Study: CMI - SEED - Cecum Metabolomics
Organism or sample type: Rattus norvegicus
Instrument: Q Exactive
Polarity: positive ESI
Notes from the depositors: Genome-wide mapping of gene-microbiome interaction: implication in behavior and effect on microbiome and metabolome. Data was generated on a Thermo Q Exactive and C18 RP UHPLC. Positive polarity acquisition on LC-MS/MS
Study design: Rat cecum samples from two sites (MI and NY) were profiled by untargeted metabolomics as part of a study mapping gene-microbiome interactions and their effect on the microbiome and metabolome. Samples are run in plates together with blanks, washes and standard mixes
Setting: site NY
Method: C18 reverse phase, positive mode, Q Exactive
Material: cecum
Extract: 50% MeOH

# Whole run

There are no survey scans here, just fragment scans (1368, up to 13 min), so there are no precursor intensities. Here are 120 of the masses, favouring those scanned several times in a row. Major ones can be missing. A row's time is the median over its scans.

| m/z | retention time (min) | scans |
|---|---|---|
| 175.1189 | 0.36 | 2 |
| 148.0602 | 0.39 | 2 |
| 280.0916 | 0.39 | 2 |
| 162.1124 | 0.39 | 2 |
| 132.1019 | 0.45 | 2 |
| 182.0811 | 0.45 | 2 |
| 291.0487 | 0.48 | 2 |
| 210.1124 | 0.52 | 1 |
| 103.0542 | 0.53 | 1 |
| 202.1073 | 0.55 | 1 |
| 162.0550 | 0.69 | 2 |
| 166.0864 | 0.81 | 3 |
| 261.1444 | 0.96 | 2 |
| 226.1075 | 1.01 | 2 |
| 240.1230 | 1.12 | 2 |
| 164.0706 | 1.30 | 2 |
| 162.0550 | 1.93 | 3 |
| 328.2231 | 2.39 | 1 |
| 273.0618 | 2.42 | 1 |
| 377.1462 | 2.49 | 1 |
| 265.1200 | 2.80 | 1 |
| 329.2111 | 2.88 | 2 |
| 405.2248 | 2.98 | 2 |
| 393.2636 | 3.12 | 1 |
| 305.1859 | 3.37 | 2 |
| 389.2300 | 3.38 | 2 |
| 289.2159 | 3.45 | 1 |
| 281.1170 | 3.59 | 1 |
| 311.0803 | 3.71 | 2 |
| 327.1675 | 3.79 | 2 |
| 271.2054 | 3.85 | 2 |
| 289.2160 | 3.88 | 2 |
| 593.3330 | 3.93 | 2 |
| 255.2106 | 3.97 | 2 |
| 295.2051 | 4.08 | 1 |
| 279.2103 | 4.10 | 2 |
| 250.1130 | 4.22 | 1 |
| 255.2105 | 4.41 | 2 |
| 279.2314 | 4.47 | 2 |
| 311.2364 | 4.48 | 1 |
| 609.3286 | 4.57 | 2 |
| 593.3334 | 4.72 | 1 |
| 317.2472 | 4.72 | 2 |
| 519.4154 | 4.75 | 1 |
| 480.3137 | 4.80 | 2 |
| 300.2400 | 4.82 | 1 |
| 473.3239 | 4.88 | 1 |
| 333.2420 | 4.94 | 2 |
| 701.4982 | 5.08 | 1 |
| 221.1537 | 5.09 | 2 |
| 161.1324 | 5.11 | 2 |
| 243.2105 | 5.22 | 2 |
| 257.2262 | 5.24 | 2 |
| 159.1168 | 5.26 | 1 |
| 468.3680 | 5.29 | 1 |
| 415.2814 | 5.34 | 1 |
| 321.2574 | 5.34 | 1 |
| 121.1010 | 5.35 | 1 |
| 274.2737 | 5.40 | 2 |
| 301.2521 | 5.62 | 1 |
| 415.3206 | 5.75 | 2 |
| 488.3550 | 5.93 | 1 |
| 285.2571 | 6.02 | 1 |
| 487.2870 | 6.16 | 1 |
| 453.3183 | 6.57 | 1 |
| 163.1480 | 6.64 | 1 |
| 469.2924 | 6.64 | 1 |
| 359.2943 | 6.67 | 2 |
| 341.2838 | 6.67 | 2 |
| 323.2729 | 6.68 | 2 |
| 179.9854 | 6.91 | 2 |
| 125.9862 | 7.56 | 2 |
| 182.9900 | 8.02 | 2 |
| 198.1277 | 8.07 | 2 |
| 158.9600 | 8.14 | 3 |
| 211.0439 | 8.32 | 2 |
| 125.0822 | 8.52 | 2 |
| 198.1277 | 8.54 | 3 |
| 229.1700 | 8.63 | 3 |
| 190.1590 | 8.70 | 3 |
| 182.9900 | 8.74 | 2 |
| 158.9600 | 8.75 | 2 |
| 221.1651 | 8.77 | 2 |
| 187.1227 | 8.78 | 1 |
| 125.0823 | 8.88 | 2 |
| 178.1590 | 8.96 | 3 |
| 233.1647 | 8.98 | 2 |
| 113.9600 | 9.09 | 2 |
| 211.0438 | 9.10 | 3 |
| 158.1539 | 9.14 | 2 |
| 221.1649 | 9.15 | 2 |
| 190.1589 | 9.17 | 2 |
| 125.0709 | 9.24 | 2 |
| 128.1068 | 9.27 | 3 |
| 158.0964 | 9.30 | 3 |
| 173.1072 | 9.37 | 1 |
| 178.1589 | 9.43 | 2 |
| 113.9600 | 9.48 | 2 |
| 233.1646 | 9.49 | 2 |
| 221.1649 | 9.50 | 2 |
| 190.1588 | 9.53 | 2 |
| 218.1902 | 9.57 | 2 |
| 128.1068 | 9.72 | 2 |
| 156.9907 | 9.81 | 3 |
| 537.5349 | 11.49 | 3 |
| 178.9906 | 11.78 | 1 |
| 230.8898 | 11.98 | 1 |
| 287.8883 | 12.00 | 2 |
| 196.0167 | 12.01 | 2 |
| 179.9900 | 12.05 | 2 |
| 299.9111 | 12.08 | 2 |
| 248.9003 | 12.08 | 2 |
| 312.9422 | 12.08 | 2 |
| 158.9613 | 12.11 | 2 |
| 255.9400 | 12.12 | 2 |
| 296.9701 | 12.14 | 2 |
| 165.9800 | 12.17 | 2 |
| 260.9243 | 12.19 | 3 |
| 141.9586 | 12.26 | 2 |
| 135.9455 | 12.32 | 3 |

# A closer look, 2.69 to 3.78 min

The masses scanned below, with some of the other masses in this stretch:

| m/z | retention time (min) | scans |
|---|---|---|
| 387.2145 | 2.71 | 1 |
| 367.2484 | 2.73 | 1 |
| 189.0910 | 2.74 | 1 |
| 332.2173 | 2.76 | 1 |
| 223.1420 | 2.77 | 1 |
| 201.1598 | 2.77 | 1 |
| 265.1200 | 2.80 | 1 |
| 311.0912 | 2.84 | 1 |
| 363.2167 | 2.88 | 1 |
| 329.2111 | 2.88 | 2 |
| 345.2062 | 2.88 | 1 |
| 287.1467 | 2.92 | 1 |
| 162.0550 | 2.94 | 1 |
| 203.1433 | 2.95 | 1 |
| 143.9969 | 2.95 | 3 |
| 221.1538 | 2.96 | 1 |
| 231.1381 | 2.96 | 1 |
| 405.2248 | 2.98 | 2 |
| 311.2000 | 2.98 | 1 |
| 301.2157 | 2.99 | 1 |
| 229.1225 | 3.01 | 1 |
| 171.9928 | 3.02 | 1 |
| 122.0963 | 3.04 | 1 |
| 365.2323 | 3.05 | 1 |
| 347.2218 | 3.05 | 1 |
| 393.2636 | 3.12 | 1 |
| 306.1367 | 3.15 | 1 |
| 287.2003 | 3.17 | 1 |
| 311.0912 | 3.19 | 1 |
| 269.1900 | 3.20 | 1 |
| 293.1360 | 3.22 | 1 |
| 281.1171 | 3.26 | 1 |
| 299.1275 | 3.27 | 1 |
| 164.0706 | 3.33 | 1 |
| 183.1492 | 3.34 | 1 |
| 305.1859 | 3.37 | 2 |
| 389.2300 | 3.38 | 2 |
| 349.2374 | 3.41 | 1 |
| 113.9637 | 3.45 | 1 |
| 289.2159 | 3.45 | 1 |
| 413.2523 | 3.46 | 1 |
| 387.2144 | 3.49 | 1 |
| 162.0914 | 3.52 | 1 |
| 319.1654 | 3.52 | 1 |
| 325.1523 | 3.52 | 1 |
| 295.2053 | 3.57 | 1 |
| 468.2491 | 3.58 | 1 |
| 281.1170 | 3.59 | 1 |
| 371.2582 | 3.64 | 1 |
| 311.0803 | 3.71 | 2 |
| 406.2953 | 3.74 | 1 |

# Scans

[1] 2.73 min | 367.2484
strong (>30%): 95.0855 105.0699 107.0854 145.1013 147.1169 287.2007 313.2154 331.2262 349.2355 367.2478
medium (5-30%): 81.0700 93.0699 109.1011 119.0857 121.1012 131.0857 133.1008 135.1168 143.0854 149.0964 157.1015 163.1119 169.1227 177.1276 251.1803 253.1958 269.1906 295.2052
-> Neutral losses: 2 H2O to 331.2262. Small ions: 169.1227 C10H17O2+, 163.1119 C11H15O+, 157.1015 C12H13+, 149.0964 C10H13O+, 147.1169 C11H15+, 145.1013 C11H13+, 143.0854 C11H11+, 135.1168 C10H15+, 133.1008 C10H13+, 131.0857 C10H11+, 121.1012 C9H13+, 119.0857 C9H11+, 109.1011 C8H13+, 107.0854 C8H11+, 105.0699 C8H9+, 95.0855 C7H11+, 93.0699 C7H9+, 81.0700 C6H9+.

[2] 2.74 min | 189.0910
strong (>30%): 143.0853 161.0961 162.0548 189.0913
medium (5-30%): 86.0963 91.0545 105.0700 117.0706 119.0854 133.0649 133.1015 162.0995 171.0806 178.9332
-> Composition C12H13O2+; not identified further. (p = 1.00).
Peaks: m/z 189.0913 C12H13O2+ (precursor); m/z 171.0806 C12H11O+ (H2O lost); m/z 161.0961 C11H13O+ (CO lost); m/z 143.0853 C11H11+ (CH2O2 lost); m/z 133.1015 C10H13+ (C2O2 lost); m/z 133.0649 C9H9O+ (C3H4O lost); m/z 119.0854 C9H11+ (C3H2O2 lost); m/z 117.0706 C9H9+ (C3H4O2 lost); m/z 105.0700 C8H9+ (C4H4O2 lost); m/z 91.0545 C7H7+ (C5H6O2 lost)

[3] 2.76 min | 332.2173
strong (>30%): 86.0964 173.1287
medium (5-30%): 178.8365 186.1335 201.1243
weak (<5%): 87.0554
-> Likely formula C15H29N3O5 ([M+H]+, ion C15H30N3O5+). (p = 0.98). Class: Carboxylic acids and derivatives.
Peaks: m/z 173.1287 C8H17N2O2+; m/z 87.0554 C3H7N2O+; m/z 86.0964 C5H12N+
Candidates for C15H29N3O5 [M+H]+, with the chance of each: Ser-Ile-Ile, CCC(C)C(NC(=O)C(NC(=O)C(N)CO)C(C)CC)C(=O)O 16%; Ser-Ile-Leu, CCC(C)C(NC(=O)C(N)CO)C(=O)NC(CC(C)C)C(=O)O 10%; Ser-Leu-Leu, CC(C)CC(NC(=O)C(CC(C)C)NC(=O)C(N)CO)C(=O)O 4%; Ser-Leu-Ile, CCC(C)C(NC(=O)C(CC(C)C)NC(=O)C(N)CO)C(=O)O 4%; none of these 66%

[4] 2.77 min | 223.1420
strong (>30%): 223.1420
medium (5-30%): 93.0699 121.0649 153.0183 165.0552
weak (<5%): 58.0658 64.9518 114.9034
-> Composition C10H20N2NaO2+; not identified further. This ion alone may not settle the call.

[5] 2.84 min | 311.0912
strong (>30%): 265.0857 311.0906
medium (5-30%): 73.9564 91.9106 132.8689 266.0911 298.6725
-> Ion formula probably C18H15O5+. (p = 0.84).
Peaks: m/z 311.0906 C18H15O5+ (precursor); m/z 265.0857 C17H13O3+ (CH2O2 lost)

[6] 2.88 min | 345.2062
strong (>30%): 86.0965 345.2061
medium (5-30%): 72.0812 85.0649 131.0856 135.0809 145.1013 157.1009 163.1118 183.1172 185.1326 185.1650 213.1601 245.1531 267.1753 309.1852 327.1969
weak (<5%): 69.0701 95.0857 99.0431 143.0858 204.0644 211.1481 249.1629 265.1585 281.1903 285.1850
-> Neutral losses: 2 H2O to 309.1852. Small ions: 163.1118 C11H15O+, 157.1009 C12H13+, 145.1013 C11H13+, 143.0858 C11H11+, 135.0809 C9H11O+, 131.0856 C10H11+, 95.0857 C7H11+, 86.0965 C5H12N+, 85.0649 C5H9O+, 72.0812 C4H10N+, 69.0701 C5H9+. Possible markers: 86.0965 (leucine or isoleucine immonium).

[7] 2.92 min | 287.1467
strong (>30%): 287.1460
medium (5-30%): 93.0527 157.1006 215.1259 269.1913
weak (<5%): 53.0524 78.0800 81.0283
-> Ion formula probably C12H24NaO6+. (p = 0.66).
Peaks: m/z 287.1460 C12H24NaO6+ (precursor); m/z 215.1259 C9H20NaO4+ (C3H4O2 lost); m/z 157.1006 C12H13+

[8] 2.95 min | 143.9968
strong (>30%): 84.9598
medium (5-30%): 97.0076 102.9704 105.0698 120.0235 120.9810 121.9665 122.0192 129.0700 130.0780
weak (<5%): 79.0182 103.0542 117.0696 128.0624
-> Unassigned.

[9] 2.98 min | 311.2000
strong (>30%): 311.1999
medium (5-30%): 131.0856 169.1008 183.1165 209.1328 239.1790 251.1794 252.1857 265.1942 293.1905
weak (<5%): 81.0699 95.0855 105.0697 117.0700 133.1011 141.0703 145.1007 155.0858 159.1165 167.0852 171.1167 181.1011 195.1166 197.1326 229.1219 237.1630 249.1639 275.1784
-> Composition C21H27O2+; not identified further. (p = 1.00).
Peaks: m/z 311.1999 C21H27O2+ (precursor); m/z 293.1905 C21H25O+ (H2O lost); m/z 275.1784 C21H23+ (2 H2O lost); m/z 265.1942 C20H25+ (CH2O2 lost); m/z 251.1794 C19H23+ (C2H4O2 lost); m/z 249.1639 C19H21+ (C2H6O2 lost); m/z 239.1790 C18H23+ (C3H4O2 lost); m/z 237.1630 C18H21+ (C3H6O2 lost); m/z 229.1219 C15H17O2+ (C6H10 lost); m/z 209.1328 C16H17+; m/z 197.1326 C15H17+; m/z 195.1166 C15H15+; m/z 183.1165 C14H15+; m/z 181.1011 C14H13+; m/z 171.1167 C13H15+; m/z 169.1008 C13H13+; m/z 167.0852 C13H11+; m/z 159.1165 C12H15+; m/z 155.0858 C12H11+; m/z 145.1007 C11H13+; m/z 141.0703 C11H9+; m/z 133.1011 C10H13+; m/z 131.0856 C10H11+; m/z 117.0700 C9H9+; m/z 105.0697 C8H9+; m/z 95.0855 C7H11+; m/z 81.0699 C6H9+

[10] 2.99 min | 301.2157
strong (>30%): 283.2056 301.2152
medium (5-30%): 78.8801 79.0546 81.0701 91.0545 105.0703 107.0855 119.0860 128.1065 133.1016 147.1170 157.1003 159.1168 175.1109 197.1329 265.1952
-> Composition C20H29O2+; not identified further. (p = 0.99).
Peaks: m/z 301.2152 C20H29O2+ (precursor); m/z 283.2056 C20H27O+ (H2O lost); m/z 265.1952 C20H25+ (2 H2O lost); m/z 197.1329 C15H17+; m/z 175.1109 C12H15O+; m/z 159.1168 C12H15+; m/z 157.1003 C12H13+; m/z 147.1170 C11H15+; m/z 133.1016 C10H13+; m/z 119.0860 C9H11+; m/z 107.0855 C8H11+; m/z 105.0703 C8H9+; m/z 91.0545 C7H7+; m/z 81.0701 C6H9+; m/z 79.0546 C6H7+
Candidates for C20H28O2 [M+H]+, with the chance of each: CC12CCC(O)CC1=CCC1C2CCC2(C)C(=O)C3CC3C12 11%; CC12C=C(C=O)CC1C1CC=C3CC(O)CCC3(C)C1CC2 8%; C=C1CCC2C3C(=O)CC4CC(=O)CCC4(C)C3CCC12C 5%; C=C1C(=O)CC2C3CC=C4CC(O)CCC4(C)C3CCC12C 5%; C#CC12CCC3C(CC=C4CC(O)CCC43C)C1CCC2O 4%; none of these 67%

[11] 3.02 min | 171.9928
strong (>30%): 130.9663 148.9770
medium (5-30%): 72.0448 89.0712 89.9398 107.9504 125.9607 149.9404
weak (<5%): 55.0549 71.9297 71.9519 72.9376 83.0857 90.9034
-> Reads as inorganic or metal-containing ion. (p = 0.80)

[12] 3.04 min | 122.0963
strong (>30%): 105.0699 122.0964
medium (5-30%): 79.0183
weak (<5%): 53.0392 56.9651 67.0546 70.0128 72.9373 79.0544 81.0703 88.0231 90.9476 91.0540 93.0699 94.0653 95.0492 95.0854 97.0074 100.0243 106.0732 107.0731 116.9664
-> Composition C8H12N+; not identified further. (p = 1.00). Class: Benzene and substituted derivatives.
Peaks: m/z 122.0964 C8H12N+ (precursor); m/z 105.0699 C8H9+ (NH3 lost); m/z 95.0854 C7H11+ (HCN lost); m/z 94.0653 C6H8N+ (C2H4 lost); m/z 93.0699 C7H9+ (CH3N lost); m/z 81.0703 C6H9+ (C2H3N lost); m/z 79.0544 C6H7+ (C2H5N lost)

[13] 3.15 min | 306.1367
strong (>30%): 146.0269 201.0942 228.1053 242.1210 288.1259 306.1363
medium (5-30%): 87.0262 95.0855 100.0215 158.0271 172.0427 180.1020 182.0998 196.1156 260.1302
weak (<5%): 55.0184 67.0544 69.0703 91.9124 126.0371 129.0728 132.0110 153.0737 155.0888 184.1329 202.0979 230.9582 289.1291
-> Likely formula C13H23NO5S ([M+H]+, ion C13H24NO5S+). (p = 0.99). Class: Carboxylic acids and derivatives.
Peaks: m/z 306.1363 C13H24NO5S+ (precursor); m/z 288.1259 C13H22NO4S+ (H2O lost); m/z 242.1210 C12H20NO2S+ (CH2O2 + H2O lost); m/z 228.1053 C11H18NO2S+ (C2H6O3 lost); m/z 201.0942 C10H17O2S+; m/z 196.1156 C11H18NS+; m/z 182.0998 C10H16NS+; m/z 180.1020 C10H14NO2+; m/z 172.0427 C7H10NO2S+; m/z 158.0271 C6H8NO2S+; m/z 153.0737 C9H13S+; m/z 146.0269 C5H8NO2S+; m/z 100.0215 C4H6NS+; m/z 95.0855 C7H11+; m/z 87.0262 C4H7S+

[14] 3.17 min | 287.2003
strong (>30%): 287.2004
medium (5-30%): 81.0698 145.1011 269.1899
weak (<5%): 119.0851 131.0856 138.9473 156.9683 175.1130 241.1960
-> Composition C19H27O2+; not identified further. (p = 0.99).
Peaks: m/z 287.2004 C19H27O2+ (precursor); m/z 269.1899 C19H25O+ (H2O lost); m/z 241.1960 C18H25+ (CH2O2 lost); m/z 145.1011 C11H13+; m/z 131.0856 C10H11+; m/z 119.0851 C9H11+; m/z 81.0698 C6H9+
Candidates, with the chance of each: CC12CCC3C(CC=C4CC(O)CCC43C)C1=CCC2=O as [M+H]+ 20%; 4,5-Epoxy-17beta-hydroxy-5-androstan-3-one, CC12CCC3C(CCC45OC4C(=O)CCC35C)C1CCC2O as [M+H-H2O]+ 6%; CC12CCC3C(CC(=O)C4=CCCCC43C)C1CCC2=O as [M+H]+ 5%; CC12CCC=CC1=C(C=O)C1C2CCC2(C)C(O)CCC12 as [M+H]+ 4%; none of these 65%

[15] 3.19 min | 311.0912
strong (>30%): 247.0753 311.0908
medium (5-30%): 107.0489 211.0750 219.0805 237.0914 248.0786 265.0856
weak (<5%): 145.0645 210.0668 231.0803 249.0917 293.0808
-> Likely formula C18H14O5 ([M+H]+, ion C18H15O5+). (p = 0.97).
Peaks: m/z 311.0908 C18H15O5+ (precursor); m/z 293.0808 C18H13O4+ (H2O lost); m/z 265.0856 C17H13O3+ (CH2O2 lost); m/z 249.0917 C17H13O2+ (CH2O3 lost); m/z 247.0753 C17H11O2+ (CH2O2 + H2O lost); m/z 237.0914 C16H13O2+ (C2H2O3 lost); m/z 219.0805 C16H11O+ (C2H4O4 lost); m/z 211.0750 C14H11O2+; m/z 145.0645 C10H9O+; m/z 107.0489 C7H7O+

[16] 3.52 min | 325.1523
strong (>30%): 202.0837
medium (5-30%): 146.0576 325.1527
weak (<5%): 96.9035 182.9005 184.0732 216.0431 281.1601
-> Likely formula C17H22N2O3 ([M+Na]+, ion C17H22N2NaO3+). (p = 0.73).
Peaks: m/z 325.1527 C17H22N2NaO3+ (precursor); m/z 202.0837 C10H13NNaO2+; m/z 146.0576 C7H9NNaO+

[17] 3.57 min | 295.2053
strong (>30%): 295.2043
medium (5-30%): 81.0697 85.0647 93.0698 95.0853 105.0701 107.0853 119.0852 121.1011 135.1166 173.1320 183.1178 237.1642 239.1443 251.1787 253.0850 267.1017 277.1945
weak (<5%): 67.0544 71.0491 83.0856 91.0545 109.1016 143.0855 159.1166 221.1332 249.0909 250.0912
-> Tentatively dydrogesterone, CC(=O)C1CCC2C3C=CC4=CC(=O)CCC4(C)C3CCC12C (C21H28O2, [M+H-H2O]+). (p = 0.69).
Peaks: m/z 295.2043 C21H27O+ (precursor); m/z 277.1945 C21H25+ (H2O lost); m/z 251.1787 C19H23+ (C2H4O lost); m/z 237.1642 C18H21+ (C3H6O lost); m/z 221.1332 C17H17+ (C4H10O lost); m/z 183.1178 C14H15+; m/z 173.1320 C13H17+; m/z 159.1166 C12H15+; m/z 143.0855 C11H11+; m/z 135.1166 C10H15+; m/z 121.1011 C9H13+; m/z 119.0852 C9H11+; m/z 109.1016 C8H13+; m/z 107.0853 C8H11+; m/z 105.0701 C8H9+; m/z 95.0853 C7H11+; m/z 93.0698 C7H9+; m/z 91.0545 C7H7+; m/z 85.0647 C5H9O+; m/z 83.0856 C6H11+; m/z 81.0697 C6H9+; m/z 71.0491 C4H7O+; m/z 67.0544 C5H7+
Candidates, with the chance of each: dydrogesterone, CC(=O)C1CCC2C3C=CC4=CC(=O)CCC4(C)C3CCC12C as [M+H-H2O]+ 69%; CC(=O)C1CCC2C3CCc4cc(C)ccc4C3=CCC12C as [M+H]+ 5%; C#CC#CC12CCCC=C1C1(C)CCC(=O)C(C)(C)C1CC2 as [M+H]+ 5%; C=C1C=CC2(C)C(=C1)C(=C)CC1C2CCC2(C)C(=O)CCC12 as [M+H]+ 4%; none of these 17%

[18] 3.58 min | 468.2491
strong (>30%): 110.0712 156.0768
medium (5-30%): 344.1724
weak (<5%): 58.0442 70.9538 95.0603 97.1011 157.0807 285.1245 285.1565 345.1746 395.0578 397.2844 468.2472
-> Ion formula probably C26H34N3O5+. This spectrum alone may not be enough to confirm it. (p = 0.77).
Peaks: m/z 468.2472 C26H34N3O5+ (precursor); m/z 344.1724 C19H24N2O4+•; m/z 156.0768 C6H10N3O2+; m/z 110.0712 C5H8N3+

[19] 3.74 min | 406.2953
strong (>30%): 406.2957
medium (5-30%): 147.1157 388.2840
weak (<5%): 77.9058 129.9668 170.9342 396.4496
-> Ion formula probably C24H40NO4+.

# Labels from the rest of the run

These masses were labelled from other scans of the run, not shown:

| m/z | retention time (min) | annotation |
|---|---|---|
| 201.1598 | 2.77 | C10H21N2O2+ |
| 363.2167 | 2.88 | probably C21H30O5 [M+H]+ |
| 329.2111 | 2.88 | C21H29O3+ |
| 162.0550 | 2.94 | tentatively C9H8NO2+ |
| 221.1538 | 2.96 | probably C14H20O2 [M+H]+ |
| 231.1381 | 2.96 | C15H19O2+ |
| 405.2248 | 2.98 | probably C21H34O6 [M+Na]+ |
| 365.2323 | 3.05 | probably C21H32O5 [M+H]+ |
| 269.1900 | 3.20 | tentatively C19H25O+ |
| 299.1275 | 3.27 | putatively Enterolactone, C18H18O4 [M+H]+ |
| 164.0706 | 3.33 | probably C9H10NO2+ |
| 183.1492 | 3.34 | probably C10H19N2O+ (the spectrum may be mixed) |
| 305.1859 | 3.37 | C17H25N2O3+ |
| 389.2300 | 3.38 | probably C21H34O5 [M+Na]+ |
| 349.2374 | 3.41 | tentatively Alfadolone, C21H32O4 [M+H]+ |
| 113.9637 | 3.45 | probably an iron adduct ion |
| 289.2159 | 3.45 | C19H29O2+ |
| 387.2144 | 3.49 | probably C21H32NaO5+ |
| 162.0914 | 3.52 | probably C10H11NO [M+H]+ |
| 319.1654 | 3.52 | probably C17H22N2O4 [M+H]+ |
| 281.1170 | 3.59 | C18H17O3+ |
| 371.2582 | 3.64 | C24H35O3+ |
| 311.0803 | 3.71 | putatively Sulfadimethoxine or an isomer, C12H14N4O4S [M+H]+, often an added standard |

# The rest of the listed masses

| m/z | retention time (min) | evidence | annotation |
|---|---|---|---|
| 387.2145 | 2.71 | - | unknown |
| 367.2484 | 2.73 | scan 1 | unknown |
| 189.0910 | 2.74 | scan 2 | C12H13O2+ |
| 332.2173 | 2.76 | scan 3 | probably C15H29N3O5 [M+H]+ |
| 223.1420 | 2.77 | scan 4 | probably C10H20N2NaO2+ |
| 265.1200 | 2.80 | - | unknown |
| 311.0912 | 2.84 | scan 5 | tentatively C18H15O5+ |
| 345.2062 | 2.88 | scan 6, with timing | probably [M+H-H2O]+ of the molecule that gives 363.2167 (C21H30O5) |
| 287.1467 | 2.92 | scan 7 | tentatively C12H24NaO6+ |
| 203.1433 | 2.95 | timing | probably [M+H-H2O]+ of the molecule that gives 221.1538 (C14H20O2) |
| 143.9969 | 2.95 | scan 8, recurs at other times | unknown (perhaps background, or a peak's tail) |
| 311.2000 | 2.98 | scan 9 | C21H27O2+ |
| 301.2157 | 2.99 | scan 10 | C20H29O2+ |
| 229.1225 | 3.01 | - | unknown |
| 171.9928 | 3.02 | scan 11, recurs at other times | probably an inorganic or metal-containing ion (perhaps background, or a peak's tail) |
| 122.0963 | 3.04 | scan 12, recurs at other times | C8H12N+ (perhaps background, or a peak's tail) |
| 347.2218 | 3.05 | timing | probably [M+H-H2O]+ of the molecule that gives 365.2323 (C21H32O5) |
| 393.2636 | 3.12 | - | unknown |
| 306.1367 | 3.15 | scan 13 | probably C13H23NO5S [M+H]+ |
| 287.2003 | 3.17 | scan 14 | C19H27O2+ |
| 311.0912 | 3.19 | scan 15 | probably C18H14O5 [M+H]+ |
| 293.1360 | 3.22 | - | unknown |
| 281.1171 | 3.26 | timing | probably [M+H-H2O]+ of the molecule that gives 299.1275 (putatively Enterolactone) |
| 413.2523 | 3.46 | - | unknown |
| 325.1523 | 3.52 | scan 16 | probably C17H22N2O3 [M+Na]+ |
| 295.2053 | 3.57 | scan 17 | tentatively dydrogesterone, C21H28O2 [M+H-H2O]+ |
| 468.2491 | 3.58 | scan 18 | tentatively C26H34N3O5+ |
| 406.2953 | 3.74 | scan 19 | tentatively C24H40NO4+ |

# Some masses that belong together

- At 2.88 min, 2 masses probably come from one molecule, C21H30O5: 363.2167 [M+H]+ and 345.2062 [M+H-H2O]+.
- At 2.96 min, 2 masses probably come from one molecule, C14H20O2: 221.1538 [M+H]+ and 203.1433 [M+H-H2O]+.
- At 3.05 min, 2 masses probably come from one molecule, C21H32O5: 365.2323 [M+H]+ and 347.2218 [M+H-H2O]+.
- At 3.27 min, 2 masses probably come from one molecule, putatively Enterolactone (C18H18O4): 299.1275 [M+H]+ and 281.1171 [M+H-H2O]+.